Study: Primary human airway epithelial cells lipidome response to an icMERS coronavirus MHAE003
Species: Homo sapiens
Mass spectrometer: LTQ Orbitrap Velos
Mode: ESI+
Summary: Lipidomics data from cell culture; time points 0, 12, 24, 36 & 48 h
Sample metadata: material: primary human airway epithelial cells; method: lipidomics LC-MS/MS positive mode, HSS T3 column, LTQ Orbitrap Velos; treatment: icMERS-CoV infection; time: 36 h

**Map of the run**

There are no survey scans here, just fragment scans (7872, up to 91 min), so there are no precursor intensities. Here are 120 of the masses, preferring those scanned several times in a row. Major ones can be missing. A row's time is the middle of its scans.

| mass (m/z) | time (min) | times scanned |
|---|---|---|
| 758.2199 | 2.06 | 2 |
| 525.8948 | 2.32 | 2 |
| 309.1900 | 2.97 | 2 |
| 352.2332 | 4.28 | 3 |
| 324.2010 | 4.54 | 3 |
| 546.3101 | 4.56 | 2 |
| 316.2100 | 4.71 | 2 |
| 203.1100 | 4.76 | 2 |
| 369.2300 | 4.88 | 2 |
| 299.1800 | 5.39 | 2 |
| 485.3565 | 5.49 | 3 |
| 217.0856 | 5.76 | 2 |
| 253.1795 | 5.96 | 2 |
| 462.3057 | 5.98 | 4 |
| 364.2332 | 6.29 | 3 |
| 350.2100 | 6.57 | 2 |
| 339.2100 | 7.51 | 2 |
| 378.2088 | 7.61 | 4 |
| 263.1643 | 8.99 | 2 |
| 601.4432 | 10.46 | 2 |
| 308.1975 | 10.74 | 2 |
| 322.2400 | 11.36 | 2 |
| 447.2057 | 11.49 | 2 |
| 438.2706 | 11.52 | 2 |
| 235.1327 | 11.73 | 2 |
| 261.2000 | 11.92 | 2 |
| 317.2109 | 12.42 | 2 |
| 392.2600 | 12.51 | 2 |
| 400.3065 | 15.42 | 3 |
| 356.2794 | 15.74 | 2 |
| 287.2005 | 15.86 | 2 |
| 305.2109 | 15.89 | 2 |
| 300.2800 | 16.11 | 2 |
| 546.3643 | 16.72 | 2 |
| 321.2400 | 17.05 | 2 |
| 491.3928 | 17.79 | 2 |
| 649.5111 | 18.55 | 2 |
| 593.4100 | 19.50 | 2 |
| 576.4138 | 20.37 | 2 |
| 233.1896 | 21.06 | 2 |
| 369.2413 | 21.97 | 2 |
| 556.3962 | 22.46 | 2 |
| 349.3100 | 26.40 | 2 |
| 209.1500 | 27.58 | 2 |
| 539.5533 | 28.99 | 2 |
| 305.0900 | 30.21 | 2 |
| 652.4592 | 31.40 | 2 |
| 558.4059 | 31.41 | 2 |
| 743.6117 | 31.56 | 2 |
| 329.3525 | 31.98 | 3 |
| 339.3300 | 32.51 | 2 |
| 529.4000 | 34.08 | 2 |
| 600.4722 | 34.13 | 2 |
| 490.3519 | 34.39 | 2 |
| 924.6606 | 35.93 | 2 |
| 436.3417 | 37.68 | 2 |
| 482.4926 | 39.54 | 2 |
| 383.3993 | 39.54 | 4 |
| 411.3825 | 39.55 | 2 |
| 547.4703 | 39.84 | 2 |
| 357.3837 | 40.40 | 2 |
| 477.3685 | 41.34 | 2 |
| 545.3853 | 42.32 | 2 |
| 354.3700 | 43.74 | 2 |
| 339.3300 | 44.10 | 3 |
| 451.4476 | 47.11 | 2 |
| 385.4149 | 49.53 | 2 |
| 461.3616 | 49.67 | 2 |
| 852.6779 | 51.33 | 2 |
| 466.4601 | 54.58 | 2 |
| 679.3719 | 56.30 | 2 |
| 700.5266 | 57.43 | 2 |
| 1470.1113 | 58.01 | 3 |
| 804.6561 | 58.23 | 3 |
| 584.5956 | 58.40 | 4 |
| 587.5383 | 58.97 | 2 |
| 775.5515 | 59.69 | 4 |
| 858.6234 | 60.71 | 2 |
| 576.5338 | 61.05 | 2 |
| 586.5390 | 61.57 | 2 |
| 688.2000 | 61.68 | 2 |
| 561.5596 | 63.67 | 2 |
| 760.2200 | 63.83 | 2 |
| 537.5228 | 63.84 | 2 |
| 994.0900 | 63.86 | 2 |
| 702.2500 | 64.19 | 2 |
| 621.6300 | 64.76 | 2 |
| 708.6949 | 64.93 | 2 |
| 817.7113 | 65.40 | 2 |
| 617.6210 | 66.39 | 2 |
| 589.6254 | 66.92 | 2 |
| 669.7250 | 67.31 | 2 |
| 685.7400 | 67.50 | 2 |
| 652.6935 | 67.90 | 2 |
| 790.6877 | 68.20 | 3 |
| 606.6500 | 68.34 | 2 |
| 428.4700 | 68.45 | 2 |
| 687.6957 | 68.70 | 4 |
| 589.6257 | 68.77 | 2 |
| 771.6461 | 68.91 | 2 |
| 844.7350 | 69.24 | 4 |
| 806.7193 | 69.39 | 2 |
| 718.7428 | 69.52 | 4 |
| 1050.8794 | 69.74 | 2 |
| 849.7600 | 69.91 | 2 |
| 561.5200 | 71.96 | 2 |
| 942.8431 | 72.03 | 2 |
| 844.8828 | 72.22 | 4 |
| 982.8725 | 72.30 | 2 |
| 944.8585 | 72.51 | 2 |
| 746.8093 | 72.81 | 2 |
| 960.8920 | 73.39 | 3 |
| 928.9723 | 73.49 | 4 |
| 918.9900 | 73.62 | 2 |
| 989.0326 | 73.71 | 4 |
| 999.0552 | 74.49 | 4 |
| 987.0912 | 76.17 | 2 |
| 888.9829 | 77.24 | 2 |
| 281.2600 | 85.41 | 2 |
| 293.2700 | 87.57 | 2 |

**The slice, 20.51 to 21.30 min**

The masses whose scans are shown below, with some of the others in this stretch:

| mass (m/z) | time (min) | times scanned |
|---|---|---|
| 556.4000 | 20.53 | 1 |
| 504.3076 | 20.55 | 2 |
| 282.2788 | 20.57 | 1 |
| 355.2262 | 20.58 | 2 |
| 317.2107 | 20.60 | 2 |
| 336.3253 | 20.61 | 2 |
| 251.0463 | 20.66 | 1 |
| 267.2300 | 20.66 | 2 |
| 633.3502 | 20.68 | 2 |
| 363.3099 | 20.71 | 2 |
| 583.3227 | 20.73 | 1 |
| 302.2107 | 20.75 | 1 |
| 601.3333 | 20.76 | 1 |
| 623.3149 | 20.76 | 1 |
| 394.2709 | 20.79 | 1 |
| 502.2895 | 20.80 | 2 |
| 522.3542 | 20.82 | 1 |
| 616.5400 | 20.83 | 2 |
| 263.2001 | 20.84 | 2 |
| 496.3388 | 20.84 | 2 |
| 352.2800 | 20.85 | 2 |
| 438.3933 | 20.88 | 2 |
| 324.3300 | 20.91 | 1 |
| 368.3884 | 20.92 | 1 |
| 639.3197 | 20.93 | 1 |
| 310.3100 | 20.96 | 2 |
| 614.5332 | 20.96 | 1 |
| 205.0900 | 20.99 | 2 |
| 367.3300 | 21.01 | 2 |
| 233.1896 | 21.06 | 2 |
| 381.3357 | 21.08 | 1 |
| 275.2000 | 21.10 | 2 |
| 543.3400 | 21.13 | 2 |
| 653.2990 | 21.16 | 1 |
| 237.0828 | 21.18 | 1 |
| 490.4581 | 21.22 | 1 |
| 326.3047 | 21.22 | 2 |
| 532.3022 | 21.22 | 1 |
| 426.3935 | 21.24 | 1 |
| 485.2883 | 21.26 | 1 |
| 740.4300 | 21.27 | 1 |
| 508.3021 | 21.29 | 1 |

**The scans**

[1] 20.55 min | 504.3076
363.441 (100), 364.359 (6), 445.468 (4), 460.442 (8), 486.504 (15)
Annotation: The ion is C25H47NO7P+. A better scan would help confirm this. Much of the strong signal is not assigned to this ion.

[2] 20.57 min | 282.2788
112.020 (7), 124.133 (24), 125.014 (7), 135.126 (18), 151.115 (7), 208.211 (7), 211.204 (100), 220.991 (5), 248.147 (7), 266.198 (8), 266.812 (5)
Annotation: The ion is C18H36NO+.
Annotated peaks:
  m/z 211.204 C14H27O+ loss of C4H9N

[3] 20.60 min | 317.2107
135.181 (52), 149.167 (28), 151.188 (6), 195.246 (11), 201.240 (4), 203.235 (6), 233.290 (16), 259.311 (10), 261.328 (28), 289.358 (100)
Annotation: The ion is C20H29O3+. A better scan would help confirm this. Much of the strong signal is not assigned to this ion.

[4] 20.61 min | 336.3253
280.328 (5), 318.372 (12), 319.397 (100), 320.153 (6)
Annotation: The ion is C22H42NO+. A better scan would help confirm this. Much of the strong signal is not assigned to this ion.

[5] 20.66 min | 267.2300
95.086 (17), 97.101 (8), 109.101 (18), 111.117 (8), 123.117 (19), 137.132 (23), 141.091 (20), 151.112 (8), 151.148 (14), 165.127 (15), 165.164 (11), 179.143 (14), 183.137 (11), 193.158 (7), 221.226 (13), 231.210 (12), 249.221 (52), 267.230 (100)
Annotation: Ion C17H31O2+, likely [M+H]+ of C17H30O2; structure open.
Annotated peaks:
  m/z 267.230 C17H31O2+ (precursor)
  m/z 249.221 C17H29O+ loss of H2O
  m/z 231.210 C17H27+ loss of 2 H2O
  m/z 221.226 C16H29+ loss of CH2O2
  m/z 193.158 C13H21O+ loss of C4H10O
  m/z 183.137 C11H19O2+ loss of C6H12
  m/z 179.143 C12H19O+ loss of C5H12O
  m/z 165.164 C12H21+
  m/z 165.127 C11H17O+
  m/z 151.148 C11H19+
  m/z 151.112 C10H15O+
  m/z 141.091 C8H13O2+
  m/z 137.132 C10H17+
  m/z 123.117 C9H15+
  m/z 111.117 C8H15+
  m/z 109.101 C8H13+
  m/z 97.101 C7H13+
  m/z 95.086 C7H11+
Chance of each structure for C17H30O2 [M+H]+:
  0.22 4-dodecyl-2-methyl-2H-furan-5-one, CCCCCCCCCCCCC1=CC(C)OC1=O
  0.07 Capensifuranone, CCCC(C)CC(C)CC(C)C1OC(=O)C(C)=C1C
  0.06 2-heptyl-4-hexyl-2H-furan-5-one, CCCCCCCC1C=C(CCCCCC)C(=O)O1
  0.65 none of these

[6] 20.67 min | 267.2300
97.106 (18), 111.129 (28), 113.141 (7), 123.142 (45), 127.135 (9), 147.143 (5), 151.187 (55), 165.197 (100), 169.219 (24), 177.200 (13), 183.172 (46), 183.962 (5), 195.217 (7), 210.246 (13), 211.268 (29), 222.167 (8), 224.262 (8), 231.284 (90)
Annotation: The ion is C17H31O2+. A better scan would help confirm this. Much of the strong signal is not assigned to this ion.

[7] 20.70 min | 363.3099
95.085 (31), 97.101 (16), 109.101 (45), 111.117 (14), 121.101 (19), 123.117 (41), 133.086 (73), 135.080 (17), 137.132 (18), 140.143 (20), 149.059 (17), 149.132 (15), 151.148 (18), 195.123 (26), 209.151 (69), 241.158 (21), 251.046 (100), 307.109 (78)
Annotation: Ion C20H43O5+, likely [M+H]+ of C20H42O5; structure open. A better scan would help confirm this.
Annotated peaks:
  m/z 195.123 C8H19O5+
  m/z 151.148 C11H19+
  m/z 149.132 C11H17+
  m/z 137.132 C10H17+
  m/z 135.080 C9H11O+
  m/z 123.117 C9H15+
  m/z 121.101 C9H13+
  m/z 111.117 C8H15+
  m/z 109.101 C8H13+
  m/z 97.101 C7H13+
  m/z 95.085 C7H11+
Chance of each structure for C20H42O5 [M+H]+:
  0.11 3,6,9,12-Tetraoxatetracosan-1-ol, CCCCCCCCCCCCOCCOCCOCCOCCO
  0.06 2-[2-[2-[2-(2-methylundecoxy)ethoxy]ethoxy]ethoxy]ethanol, CCCCCCCCCC(C)COCCOCCOCCOCCO
  0.04 2-[2-[2-(2-dodecan-5-yloxyethoxy)ethoxy]ethoxy]ethanol, CCCCCCCC(CCCC)OCCOCCOCCOCCO
  0.03 2-[2-[2-[2-(3-methylundecoxy)ethoxy]ethoxy]ethoxy]ethanol, CCCCCCCCC(C)CCOCCOCCOCCOCCO
  0.03 2-[2-[2-[2-(5-methylundecoxy)ethoxy]ethoxy]ethoxy]ethanol, CCCCCCC(C)CCCCOCCOCCOCCOCCO
  0.73 none of these

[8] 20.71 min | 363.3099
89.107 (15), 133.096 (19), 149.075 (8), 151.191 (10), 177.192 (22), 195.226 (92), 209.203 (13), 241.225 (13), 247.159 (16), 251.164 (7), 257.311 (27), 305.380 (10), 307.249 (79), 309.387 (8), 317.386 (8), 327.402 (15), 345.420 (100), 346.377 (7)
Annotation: Tentative composition C20H43O5+. A better scan would help confirm this. Much of the strong signal is not assigned to this ion.

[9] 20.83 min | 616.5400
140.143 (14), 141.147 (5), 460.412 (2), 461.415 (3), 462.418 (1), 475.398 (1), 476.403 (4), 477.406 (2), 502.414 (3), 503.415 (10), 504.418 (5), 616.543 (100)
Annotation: Likely inorganic or metal-containing ion. A better scan would help confirm this.

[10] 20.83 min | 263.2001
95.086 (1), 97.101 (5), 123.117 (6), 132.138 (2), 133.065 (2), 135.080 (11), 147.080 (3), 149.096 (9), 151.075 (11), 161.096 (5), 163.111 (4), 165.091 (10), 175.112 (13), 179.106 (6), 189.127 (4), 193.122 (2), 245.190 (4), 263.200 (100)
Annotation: The ion is C17H27O2+.
Annotated peaks:
  m/z 263.200 C17H27O2+ (precursor)
  m/z 245.190 C17H25O+ loss of H2O
  m/z 193.122 C12H17O2+ loss of C5H10
  m/z 189.127 C13H17O+ loss of C4H10O
  m/z 179.106 C11H15O2+ loss of C6H12
  m/z 175.112 C12H15O+ loss of C5H12O
  m/z 165.091 C10H13O2+ loss of C7H14
  m/z 163.111 C11H15O+
  m/z 161.096 C11H13O+
  m/z 151.075 C9H11O2+
  m/z 149.096 C10H13O+
  m/z 147.080 C10H11O+
  m/z 135.080 C9H11O+
  m/z 133.065 C9H9O+
  m/z 123.117 C9H15+
  m/z 97.101 C7H13+
  m/z 95.086 C7H11+

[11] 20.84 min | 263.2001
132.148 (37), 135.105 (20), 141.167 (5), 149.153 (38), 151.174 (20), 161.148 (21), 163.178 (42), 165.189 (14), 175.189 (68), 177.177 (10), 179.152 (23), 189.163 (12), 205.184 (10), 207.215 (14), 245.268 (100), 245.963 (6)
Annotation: The ion is C17H27O2+. A better scan would help confirm this. Much of the strong signal is not assigned to this ion.

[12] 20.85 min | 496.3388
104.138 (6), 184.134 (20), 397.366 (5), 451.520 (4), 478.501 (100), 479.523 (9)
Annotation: Tentative composition C24H51NO7P+. May be an in-source fragment. Much of the strong signal is not assigned to this ion.

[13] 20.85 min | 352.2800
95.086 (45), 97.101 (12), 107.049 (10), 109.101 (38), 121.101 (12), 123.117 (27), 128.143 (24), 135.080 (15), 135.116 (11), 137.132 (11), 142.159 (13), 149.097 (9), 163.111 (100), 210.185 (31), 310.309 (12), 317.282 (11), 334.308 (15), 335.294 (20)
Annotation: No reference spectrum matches. No confident formula. By mass alone: 149.097 C10H13O+, 142.159 C9H20N+, 137.132 C10H17+, 135.116 C10H15+, 128.143 C8H18N+, 123.117 C9H15+, 121.101 C9H13+, 109.101 C8H13+, 97.101 C7H13+, 95.086 C7H11+.

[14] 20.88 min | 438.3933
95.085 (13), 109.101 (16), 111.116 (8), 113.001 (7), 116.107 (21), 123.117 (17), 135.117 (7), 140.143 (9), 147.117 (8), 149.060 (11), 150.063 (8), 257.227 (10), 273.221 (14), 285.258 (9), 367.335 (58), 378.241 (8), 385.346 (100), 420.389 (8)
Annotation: Tentative composition C27H52NO3+.
Annotated peaks:
  m/z 385.346 C27H45O+ loss of 2 H2O + NH3
  m/z 367.335 C27H43+
  m/z 149.060 C9H9O2+
  m/z 147.117 C11H15+
  m/z 135.117 C10H15+
  m/z 123.117 C9H15+
  m/z 111.116 C8H15+
  m/z 109.101 C8H13+
  m/z 95.085 C7H11+

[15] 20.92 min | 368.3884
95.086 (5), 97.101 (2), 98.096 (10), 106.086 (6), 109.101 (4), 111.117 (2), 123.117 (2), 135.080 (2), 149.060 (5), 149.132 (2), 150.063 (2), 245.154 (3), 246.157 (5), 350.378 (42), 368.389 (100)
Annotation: Tentative composition C24H50NO+. The call may need more than this one scan.
Annotated peaks:
  m/z 368.389 C24H50NO+ (precursor)
  m/z 350.378 C24H48N+ loss of H2O
  m/z 149.132 C11H17+
  m/z 123.117 C9H15+
  m/z 111.117 C8H15+
  m/z 109.101 C8H13+
  m/z 98.096 C6H12N+
  m/z 97.101 C7H13+
  m/z 95.086 C7H11+

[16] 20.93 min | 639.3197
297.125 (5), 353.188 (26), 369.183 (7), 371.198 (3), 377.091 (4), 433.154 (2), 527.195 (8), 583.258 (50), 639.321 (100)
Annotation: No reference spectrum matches. Formula candidates: C42H43N2O4+ 0.15. Mass differences fit C4H8 to 583.258.

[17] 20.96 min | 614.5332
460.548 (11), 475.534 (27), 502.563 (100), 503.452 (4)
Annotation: Likely inorganic or metal-containing ion.

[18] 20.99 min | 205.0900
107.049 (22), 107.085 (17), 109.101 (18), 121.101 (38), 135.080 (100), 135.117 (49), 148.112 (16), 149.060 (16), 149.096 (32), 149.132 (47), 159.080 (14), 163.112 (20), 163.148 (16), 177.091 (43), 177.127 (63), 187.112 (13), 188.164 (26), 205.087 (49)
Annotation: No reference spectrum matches. No confident formula. By mass alone: 109.101 C8H13+.

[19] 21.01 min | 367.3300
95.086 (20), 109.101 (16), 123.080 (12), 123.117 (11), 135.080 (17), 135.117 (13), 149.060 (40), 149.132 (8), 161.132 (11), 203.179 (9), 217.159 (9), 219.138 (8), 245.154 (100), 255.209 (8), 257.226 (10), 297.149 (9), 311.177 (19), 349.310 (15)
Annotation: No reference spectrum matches. No confident formula. By mass alone: 161.132 C12H17+, 149.132 C11H17+, 135.117 C10H15+, 123.117 C9H15+, 109.101 C8H13+, 95.086 C7H11+.

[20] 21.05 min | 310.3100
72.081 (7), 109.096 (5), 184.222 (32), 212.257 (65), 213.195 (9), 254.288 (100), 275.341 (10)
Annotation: Tentative composition C20H40NO+. Much of the strong signal is not assigned to this ion.

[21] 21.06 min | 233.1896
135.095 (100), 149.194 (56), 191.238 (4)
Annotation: The ion is C16H25O+. A better scan would help confirm this. Much of the strong signal is not assigned to this ion.

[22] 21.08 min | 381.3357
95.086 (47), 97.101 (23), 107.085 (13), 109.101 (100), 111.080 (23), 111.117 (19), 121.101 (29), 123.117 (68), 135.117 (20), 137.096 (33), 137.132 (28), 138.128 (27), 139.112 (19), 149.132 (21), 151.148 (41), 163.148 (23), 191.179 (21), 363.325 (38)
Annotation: The ion is C24H45O3+.
Annotated peaks:
  m/z 363.325 C24H43O2+ loss of H2O
  m/z 191.179 C14H23+
  m/z 163.148 C12H19+
  m/z 151.148 C11H19+
  m/z 149.132 C11H17+
  m/z 139.112 C9H15O+
  m/z 137.132 C10H17+
  m/z 137.096 C9H13O+
  m/z 135.117 C10H15+
  m/z 123.117 C9H15+
  m/z 121.101 C9H13+
  m/z 111.117 C8H15+
  m/z 111.080 C7H11O+
  m/z 109.101 C8H13+
  m/z 107.085 C8H11+
  m/z 97.101 C7H13+
  m/z 95.086 C7H11+

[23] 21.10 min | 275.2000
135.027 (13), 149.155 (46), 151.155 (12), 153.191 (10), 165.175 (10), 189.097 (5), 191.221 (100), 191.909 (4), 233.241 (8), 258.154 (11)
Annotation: The ion is C18H27O2+. A better scan would help confirm this. Much of the strong signal is not assigned to this ion.

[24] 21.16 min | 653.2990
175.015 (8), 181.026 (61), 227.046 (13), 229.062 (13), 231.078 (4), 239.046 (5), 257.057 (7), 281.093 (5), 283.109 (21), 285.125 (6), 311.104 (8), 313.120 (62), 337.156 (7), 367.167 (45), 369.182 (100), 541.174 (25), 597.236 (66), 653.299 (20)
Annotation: Tentative composition C33H51O9P2+.
Annotated peaks:
  m/z 653.299 C33H51O9P2+ (precursor)
  m/z 597.236 C29H43O9P2+ loss of C4H8
  m/z 541.174 C25H35O9P2+
  m/z 369.182 C19H30O5P+
  m/z 313.120 C15H22O5P+
  m/z 311.104 C15H20O5P+
  m/z 285.125 C14H22O4P+
  m/z 283.109 C14H20O4P+
  m/z 257.057 C11H14O5P+
  m/z 239.046 C11H12O4P+
  m/z 231.078 C10H16O4P+
  m/z 229.062 C10H14O4P+
  m/z 227.046 C10H12O4P+
  m/z 181.026 C5H10O5P+
  m/z 175.015 C6H8O4P+

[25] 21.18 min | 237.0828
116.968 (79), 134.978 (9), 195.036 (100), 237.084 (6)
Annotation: Likely inorganic or metal-containing ion.

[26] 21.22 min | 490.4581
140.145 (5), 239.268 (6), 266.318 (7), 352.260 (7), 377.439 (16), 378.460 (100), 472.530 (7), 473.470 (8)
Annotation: Tentative composition C28H56N7+. A better scan would help confirm this. Much of the strong signal is not assigned to this ion.

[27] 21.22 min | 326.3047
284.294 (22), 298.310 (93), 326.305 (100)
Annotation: The ion is C20H40NO2+.
Annotated peaks:
  m/z 326.305 C20H40NO2+ (precursor)
  m/z 298.310 C19H40NO+ loss of CO
  m/z 284.294 C18H38NO+ loss of C2H2O

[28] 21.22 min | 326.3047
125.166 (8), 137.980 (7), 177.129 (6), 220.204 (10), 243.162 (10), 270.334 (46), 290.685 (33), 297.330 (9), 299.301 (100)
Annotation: The ion is C20H40NO2+. Much of the strong signal is not assigned to this ion.

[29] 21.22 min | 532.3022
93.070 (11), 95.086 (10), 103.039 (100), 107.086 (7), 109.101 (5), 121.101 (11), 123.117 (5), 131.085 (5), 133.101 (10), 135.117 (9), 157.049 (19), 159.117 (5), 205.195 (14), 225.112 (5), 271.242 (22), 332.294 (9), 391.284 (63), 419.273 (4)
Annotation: Tentative composition C26H47NO8P+.
Annotated peaks:
  m/z 419.273 C25H40O3P+
  m/z 391.284 C24H39O4+
  m/z 332.294 C22H38NO+
  m/z 271.242 C20H31+
  m/z 225.112 C12H17O4+
  m/z 205.195 C15H25+
  m/z 159.117 C12H15+
  m/z 157.049 C7H9O4+
  m/z 135.117 C10H15+
  m/z 133.101 C10H13+
  m/z 131.085 C10H11+
  m/z 123.117 C9H15+
  m/z 121.101 C9H13+
  m/z 109.101 C8H13+
  m/z 107.086 C8H11+
  m/z 103.039 C4H7O3+
  m/z 95.086 C7H11+
  m/z 93.070 C7H9+

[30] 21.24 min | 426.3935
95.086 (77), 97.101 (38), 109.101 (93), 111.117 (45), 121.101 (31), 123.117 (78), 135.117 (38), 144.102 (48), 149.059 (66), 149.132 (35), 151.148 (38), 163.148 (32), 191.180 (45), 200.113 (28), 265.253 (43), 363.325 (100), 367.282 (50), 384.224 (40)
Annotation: Tentative composition C26H52NO3+. A better scan would help confirm this.
Annotated peaks:
  m/z 363.325 C24H43O2+
  m/z 265.253 C18H33O+
  m/z 191.180 C14H23+
  m/z 163.148 C12H19+
  m/z 151.148 C11H19+
  m/z 149.132 C11H17+
  m/z 144.102 C7H14NO2+
  m/z 135.117 C10H15+
  m/z 123.117 C9H15+
  m/z 121.101 C9H13+
  m/z 111.117 C8H15+
  m/z 109.101 C8H13+
  m/z 97.101 C7H13+
  m/z 95.086 C7H11+

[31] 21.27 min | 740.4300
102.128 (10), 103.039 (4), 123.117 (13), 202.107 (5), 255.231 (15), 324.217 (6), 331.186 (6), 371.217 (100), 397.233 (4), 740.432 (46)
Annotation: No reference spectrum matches. Formula candidates: C40H63NNaO10+ 0.14. By mass alone: 123.117 C9H15+, 102.128 C6H16N+.

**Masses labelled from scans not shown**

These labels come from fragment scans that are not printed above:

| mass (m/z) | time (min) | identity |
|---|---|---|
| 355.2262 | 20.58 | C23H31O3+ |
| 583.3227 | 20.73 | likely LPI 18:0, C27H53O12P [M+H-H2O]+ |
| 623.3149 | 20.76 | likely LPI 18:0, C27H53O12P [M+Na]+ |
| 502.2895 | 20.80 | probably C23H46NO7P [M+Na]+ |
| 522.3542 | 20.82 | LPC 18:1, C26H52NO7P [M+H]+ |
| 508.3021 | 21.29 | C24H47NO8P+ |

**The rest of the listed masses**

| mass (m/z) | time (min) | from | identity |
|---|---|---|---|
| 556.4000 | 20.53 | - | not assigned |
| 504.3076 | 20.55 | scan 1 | probably C25H47NO7P+ (the spectrum may be mixed) |
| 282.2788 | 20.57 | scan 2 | C18H36NO+ |
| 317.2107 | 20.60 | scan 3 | probably C20H29O3+ (the spectrum may be mixed) |
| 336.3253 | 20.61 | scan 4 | probably C22H42NO+ (the spectrum may be mixed) |
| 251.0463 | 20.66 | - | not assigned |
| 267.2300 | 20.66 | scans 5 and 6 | probably C17H30O2 [M+H]+ |
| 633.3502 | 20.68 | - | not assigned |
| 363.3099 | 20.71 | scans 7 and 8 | probably C20H42O5 [M+H]+ |
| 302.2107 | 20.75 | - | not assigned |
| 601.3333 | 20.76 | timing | probably [M+H]+ of the molecule that gives 623.3149 (likely LPI 18:0) |
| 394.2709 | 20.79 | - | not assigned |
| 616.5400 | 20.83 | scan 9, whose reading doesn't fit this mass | not assigned |
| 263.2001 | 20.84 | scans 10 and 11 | C17H27O2+ |
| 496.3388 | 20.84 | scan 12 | tentatively C24H51NO7P+ (the spectrum may be mixed) |
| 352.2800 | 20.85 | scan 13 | not assigned |
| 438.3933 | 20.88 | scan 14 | tentatively C27H52NO3+ |
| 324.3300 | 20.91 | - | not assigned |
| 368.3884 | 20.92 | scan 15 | tentatively C24H50NO+ |
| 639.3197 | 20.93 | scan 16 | not assigned |
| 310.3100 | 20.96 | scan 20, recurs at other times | tentatively C20H40NO+ (the spectrum may be mixed) (perhaps background, or a peak's tail) |
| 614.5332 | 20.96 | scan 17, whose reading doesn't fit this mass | not assigned |
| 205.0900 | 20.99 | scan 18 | not assigned |
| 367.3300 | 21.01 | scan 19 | not assigned |
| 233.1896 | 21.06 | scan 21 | probably C16H25O+ (the spectrum may be mixed) |
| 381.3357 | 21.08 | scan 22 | C24H45O3+ |
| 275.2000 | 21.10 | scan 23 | probably C18H27O2+ (the spectrum may be mixed) |
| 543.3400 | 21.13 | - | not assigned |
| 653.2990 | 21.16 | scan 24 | tentatively C33H51O9P2+ |
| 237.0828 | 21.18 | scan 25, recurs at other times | probably an inorganic or metal-containing ion (perhaps background, or a peak's tail) |
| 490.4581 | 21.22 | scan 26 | tentatively C28H56N7+ (the spectrum may be mixed) |
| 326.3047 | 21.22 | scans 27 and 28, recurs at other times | C20H40NO2+ (perhaps background, or a peak's tail) |
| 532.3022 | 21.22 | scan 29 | tentatively C26H47NO8P+ |
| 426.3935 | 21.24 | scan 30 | tentatively C26H52NO3+ |
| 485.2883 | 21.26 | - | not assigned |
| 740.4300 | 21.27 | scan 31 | not assigned |

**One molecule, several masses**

- At 20.76 min, 2 masses probably come from one molecule, likely LPI 18:0 (C27H53O12P): 623.3149 [M+Na]+ and 601.3333 [M+H]+.